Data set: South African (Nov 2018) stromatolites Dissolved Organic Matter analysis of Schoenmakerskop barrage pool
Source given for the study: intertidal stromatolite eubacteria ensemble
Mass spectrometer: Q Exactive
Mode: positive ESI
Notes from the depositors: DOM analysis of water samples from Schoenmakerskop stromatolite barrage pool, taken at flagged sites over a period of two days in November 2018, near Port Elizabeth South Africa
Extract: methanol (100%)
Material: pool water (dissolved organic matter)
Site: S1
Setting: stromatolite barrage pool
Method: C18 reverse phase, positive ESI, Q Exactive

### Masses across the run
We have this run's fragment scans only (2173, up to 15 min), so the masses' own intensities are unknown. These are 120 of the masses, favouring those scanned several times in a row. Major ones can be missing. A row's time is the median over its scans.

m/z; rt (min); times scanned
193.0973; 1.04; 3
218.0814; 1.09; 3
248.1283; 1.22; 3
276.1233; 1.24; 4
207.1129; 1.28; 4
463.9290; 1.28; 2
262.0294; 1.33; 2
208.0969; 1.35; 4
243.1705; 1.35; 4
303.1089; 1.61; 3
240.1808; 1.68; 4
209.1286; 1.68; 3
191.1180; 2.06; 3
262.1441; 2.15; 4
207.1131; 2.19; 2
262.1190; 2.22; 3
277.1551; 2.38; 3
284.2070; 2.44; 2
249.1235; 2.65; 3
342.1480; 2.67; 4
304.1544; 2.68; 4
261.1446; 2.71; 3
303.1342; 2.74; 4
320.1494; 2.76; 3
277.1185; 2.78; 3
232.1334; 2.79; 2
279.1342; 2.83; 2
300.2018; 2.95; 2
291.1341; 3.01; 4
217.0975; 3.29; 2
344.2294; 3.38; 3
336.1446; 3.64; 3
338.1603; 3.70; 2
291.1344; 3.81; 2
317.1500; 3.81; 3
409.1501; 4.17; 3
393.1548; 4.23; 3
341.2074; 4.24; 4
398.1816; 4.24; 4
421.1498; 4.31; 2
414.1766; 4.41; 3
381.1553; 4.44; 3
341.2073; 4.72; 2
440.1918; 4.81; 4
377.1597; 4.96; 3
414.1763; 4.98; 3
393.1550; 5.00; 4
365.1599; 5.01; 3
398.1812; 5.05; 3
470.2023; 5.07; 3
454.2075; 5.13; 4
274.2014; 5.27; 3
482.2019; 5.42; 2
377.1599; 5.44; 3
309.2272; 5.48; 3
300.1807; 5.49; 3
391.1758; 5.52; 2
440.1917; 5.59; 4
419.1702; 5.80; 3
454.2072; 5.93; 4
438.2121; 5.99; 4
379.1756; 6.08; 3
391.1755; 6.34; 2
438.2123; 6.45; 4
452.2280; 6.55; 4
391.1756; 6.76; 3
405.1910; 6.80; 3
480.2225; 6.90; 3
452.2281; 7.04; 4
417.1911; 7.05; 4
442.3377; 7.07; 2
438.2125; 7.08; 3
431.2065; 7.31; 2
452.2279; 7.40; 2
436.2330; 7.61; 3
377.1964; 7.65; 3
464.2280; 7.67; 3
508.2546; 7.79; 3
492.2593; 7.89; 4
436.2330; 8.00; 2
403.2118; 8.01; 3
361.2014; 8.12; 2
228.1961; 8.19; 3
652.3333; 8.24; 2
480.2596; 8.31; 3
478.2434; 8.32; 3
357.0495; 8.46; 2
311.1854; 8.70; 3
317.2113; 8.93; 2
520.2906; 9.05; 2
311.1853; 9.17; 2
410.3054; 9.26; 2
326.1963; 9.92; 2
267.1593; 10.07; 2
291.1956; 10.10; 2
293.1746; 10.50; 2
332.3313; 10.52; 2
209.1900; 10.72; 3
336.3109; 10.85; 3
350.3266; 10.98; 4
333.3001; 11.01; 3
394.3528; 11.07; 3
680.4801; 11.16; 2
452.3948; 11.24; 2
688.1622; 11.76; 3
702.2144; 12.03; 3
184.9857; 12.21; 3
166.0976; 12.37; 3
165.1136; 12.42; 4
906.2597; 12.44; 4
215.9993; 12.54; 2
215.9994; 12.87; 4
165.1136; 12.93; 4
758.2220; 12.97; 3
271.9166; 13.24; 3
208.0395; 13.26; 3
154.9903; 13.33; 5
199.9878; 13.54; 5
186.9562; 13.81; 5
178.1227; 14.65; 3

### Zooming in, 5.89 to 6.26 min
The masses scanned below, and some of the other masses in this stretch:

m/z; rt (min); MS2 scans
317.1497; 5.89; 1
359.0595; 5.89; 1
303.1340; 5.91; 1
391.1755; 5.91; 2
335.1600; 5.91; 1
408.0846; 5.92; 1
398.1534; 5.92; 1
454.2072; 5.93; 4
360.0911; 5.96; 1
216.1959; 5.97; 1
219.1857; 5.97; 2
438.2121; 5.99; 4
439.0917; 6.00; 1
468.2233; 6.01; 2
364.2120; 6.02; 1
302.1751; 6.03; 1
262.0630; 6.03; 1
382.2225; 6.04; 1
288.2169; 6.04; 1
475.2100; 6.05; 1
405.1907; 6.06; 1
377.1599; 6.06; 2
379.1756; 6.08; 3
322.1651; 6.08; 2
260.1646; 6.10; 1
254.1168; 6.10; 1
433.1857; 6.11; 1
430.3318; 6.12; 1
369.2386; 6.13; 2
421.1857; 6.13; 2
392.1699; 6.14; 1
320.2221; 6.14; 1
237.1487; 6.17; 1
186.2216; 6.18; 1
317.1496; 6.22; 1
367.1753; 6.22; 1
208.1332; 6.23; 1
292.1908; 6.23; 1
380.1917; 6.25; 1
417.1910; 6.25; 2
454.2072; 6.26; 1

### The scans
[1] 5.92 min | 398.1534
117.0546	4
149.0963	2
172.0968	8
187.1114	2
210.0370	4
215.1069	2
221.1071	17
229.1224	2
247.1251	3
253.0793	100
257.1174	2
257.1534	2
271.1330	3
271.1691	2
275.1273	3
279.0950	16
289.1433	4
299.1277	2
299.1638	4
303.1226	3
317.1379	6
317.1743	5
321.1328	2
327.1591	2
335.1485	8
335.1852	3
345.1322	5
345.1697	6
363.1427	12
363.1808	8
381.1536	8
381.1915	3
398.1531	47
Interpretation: Ion C21H24N3O3S+, likely [M+H]+ of C21H23N3O3S; structure open. Class: Benzothiazepines.
Ranked candidates for C21H23N3O3S [M+H]+:
  O=C(O)COCCN1CCN(C2=Nc3ccccc3Sc3ccccc32)CC1 0.47
  something else 0.53

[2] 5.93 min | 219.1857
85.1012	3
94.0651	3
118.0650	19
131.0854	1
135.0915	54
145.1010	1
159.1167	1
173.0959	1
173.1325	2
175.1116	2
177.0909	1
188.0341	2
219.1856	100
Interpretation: Ion C14H23N2+, likely [M+H]+ of C14H22N2; structure open.

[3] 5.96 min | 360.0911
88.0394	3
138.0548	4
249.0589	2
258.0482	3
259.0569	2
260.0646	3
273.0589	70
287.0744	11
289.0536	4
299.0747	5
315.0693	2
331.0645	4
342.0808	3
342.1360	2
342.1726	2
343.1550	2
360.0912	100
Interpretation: Ion C18H16ClFN3O2+, likely [M+H]+ of C18H15ClFN3O2; structure open.

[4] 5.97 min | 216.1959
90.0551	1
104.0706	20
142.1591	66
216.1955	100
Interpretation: Composition C12H26NO2+; not identified further. Class: Carboxylic acids and derivatives.

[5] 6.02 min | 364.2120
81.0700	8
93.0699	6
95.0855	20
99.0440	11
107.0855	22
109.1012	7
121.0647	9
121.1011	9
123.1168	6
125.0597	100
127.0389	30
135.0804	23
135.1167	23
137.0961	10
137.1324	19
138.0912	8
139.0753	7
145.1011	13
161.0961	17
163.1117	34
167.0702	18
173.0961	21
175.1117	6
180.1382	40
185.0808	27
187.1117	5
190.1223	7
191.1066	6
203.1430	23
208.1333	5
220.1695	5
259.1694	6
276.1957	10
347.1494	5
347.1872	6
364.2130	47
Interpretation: Composition C20H30NO5+; not identified further.

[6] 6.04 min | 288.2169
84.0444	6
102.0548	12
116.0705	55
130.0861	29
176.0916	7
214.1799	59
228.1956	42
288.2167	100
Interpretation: Composition C15H30NO4+; not identified further.

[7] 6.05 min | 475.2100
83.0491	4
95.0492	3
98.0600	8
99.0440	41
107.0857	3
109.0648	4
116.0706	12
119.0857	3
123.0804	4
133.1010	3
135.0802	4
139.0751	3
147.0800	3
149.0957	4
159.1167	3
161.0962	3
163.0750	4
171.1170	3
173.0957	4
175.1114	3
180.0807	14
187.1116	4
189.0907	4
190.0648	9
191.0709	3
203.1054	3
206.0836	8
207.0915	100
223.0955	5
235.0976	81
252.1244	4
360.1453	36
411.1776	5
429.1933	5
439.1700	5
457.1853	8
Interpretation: Ion C25H27N6O4+, likely [M+H]+ of C25H26N6O4; structure open.

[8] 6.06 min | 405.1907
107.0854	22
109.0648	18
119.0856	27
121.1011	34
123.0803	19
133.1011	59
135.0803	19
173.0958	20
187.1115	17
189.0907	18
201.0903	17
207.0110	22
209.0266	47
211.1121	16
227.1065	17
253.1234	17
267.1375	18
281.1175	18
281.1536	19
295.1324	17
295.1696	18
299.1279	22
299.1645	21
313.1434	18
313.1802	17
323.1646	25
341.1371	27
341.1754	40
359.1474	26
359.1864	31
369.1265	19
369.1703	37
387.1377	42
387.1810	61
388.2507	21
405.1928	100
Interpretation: Ion C22H29O7+, likely [M+H]+ of C22H28O7; structure open.

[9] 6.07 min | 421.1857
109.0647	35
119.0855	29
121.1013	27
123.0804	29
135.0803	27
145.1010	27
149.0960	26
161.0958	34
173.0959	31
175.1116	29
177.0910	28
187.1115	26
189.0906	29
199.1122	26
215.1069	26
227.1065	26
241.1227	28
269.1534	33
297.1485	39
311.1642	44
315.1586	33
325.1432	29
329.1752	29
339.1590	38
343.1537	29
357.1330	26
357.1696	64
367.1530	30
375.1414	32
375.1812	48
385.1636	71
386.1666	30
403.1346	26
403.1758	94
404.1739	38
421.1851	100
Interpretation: Ion C22H29O8+, likely [M+H]+ of C22H28O8; structure open.

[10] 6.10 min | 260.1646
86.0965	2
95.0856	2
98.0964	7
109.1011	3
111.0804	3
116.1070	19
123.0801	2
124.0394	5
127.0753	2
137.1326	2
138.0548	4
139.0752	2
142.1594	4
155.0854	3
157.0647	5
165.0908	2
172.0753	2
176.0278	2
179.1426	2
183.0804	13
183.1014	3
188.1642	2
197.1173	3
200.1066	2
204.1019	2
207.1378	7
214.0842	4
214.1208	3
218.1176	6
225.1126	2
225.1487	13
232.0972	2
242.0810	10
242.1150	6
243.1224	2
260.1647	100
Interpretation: Ion C16H22NO2+, likely [M+H]+ of C16H21NO2; structure open. Class: Naphthalenes.

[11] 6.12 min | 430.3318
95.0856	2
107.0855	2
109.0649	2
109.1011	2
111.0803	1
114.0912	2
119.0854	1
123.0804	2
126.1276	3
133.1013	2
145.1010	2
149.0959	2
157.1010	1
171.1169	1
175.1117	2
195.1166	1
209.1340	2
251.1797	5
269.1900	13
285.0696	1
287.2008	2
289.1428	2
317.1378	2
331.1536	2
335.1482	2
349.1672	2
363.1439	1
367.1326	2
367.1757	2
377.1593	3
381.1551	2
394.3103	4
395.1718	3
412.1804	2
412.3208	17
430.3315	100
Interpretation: Composition C27H44NO3+; not identified further.

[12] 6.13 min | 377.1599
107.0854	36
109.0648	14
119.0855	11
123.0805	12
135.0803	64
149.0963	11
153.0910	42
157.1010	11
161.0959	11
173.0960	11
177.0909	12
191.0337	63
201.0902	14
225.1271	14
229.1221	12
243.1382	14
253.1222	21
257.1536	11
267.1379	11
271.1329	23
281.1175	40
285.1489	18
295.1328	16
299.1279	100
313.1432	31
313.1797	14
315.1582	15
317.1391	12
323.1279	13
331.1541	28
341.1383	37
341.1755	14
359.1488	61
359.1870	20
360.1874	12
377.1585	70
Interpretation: Composition C20H25O7+; not identified further.

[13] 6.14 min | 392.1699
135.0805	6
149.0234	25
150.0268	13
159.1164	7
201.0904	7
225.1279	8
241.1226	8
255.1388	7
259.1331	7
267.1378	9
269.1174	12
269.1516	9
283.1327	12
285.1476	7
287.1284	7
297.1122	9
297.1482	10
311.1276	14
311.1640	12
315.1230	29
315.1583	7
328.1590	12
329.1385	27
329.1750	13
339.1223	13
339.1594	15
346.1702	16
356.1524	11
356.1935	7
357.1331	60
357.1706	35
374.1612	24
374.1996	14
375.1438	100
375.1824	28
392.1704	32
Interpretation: Neutral losses: NH3 to 375.1438, H2O + NH3 to 357.1331. Ion C20H26NO7+, likely [M+NH4]+ of C20H22O7; structure open.

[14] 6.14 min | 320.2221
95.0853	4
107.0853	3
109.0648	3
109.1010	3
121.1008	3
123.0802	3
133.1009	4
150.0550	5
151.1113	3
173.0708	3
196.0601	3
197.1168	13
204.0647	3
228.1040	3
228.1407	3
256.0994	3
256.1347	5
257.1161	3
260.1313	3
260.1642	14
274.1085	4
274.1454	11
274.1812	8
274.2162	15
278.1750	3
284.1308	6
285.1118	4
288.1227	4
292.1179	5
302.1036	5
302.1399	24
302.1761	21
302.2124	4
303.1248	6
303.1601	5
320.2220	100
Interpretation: Neutral losses: H2O to 302.2124, C3H6 to 278.1750, CH2O2 to 274.2162, C2H6O to 274.1812. Composition C19H30NO3+; not identified further.

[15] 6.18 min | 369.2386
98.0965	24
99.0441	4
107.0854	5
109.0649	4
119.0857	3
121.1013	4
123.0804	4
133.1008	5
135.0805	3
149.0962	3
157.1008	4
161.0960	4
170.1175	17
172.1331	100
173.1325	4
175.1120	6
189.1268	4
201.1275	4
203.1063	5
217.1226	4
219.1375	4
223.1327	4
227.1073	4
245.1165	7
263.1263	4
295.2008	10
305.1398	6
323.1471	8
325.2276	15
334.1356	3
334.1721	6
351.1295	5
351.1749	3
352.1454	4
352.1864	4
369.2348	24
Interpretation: Perindopril, CCCC(NC(C)C(=O)N1C(C(=O)O)CC2CCCCC21)C(=O)OCC or a close isomer (C19H32N2O5, [M+H]+). Class: Carboxylic acids and derivatives.
Ranked candidates for C19H32N2O5 [M+H]+:
  Perindopril, CCCC(NC(C)C(=O)N1C(C(=O)O)CC2CCCCC21)C(=O)OCC 0.25
  something else 0.75

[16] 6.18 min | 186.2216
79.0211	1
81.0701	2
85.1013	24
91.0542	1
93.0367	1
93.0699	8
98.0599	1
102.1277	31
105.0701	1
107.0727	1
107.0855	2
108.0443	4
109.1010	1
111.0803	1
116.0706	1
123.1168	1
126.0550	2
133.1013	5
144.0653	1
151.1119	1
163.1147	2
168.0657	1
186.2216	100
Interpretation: Composition C12H28N+; not identified further. Class: Organonitrogen compounds. A better scan would help confirm this.

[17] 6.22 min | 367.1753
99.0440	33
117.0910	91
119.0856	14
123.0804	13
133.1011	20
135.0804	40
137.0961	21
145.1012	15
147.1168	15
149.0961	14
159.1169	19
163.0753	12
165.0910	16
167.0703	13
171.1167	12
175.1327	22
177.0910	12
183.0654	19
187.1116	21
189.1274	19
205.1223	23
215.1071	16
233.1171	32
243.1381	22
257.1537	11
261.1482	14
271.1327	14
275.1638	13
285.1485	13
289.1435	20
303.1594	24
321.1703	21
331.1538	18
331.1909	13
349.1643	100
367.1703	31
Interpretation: Composition C19H27O7+; not identified further.

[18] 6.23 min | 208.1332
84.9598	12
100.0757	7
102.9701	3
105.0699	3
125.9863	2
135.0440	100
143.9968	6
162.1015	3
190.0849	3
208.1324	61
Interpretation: Composition C12H18NO2+; not identified further. Class: Benzene and substituted derivatives.

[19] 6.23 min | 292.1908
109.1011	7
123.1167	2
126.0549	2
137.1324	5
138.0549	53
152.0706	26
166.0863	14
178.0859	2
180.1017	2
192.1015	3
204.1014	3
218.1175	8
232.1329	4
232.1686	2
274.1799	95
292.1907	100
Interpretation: Ion C17H26NO3+, likely [M+H]+ of C17H25NO3; structure open.

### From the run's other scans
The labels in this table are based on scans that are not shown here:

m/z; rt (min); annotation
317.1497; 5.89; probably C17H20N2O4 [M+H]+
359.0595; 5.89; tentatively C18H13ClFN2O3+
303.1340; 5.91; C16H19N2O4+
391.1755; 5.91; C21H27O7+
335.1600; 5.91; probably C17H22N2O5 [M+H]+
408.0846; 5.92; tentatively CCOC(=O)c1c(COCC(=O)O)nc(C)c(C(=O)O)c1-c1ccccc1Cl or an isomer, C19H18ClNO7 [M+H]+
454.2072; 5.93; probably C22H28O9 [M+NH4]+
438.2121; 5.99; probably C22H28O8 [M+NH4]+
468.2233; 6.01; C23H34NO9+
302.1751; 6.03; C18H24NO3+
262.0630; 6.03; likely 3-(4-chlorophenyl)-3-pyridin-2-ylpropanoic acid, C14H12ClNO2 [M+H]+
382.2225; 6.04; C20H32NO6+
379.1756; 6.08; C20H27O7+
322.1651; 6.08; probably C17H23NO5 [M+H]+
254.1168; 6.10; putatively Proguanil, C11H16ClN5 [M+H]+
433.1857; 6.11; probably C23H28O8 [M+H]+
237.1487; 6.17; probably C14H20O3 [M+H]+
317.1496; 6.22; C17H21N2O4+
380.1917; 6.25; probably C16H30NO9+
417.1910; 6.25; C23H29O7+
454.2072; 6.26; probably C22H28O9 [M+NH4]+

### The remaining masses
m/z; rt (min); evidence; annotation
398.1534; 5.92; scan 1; probably C21H23N3O3S [M+H]+
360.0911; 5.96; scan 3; probably C18H15ClFN3O2 [M+H]+
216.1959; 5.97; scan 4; C12H26NO2+
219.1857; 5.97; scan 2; probably C14H22N2 [M+H]+
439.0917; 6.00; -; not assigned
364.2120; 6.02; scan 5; C20H30NO5+
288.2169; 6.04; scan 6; C15H30NO4+
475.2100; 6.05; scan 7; probably C25H26N6O4 [M+H]+
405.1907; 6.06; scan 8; probably C22H28O7 [M+H]+
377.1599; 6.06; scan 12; C20H25O7+
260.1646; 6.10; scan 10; probably C16H21NO2 [M+H]+
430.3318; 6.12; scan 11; C27H44NO3+
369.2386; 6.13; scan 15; Perindopril or an isomer, C19H32N2O5 [M+H]+
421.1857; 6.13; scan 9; probably C22H28O8 [M+H]+
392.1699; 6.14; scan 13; probably C20H22O7 [M+NH4]+
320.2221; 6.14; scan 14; probably C19H30NO3+
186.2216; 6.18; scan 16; probably C12H28N+
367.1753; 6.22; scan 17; C19H27O7+
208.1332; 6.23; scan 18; C12H18NO2+
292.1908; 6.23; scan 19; probably C17H25NO3 [M+H]+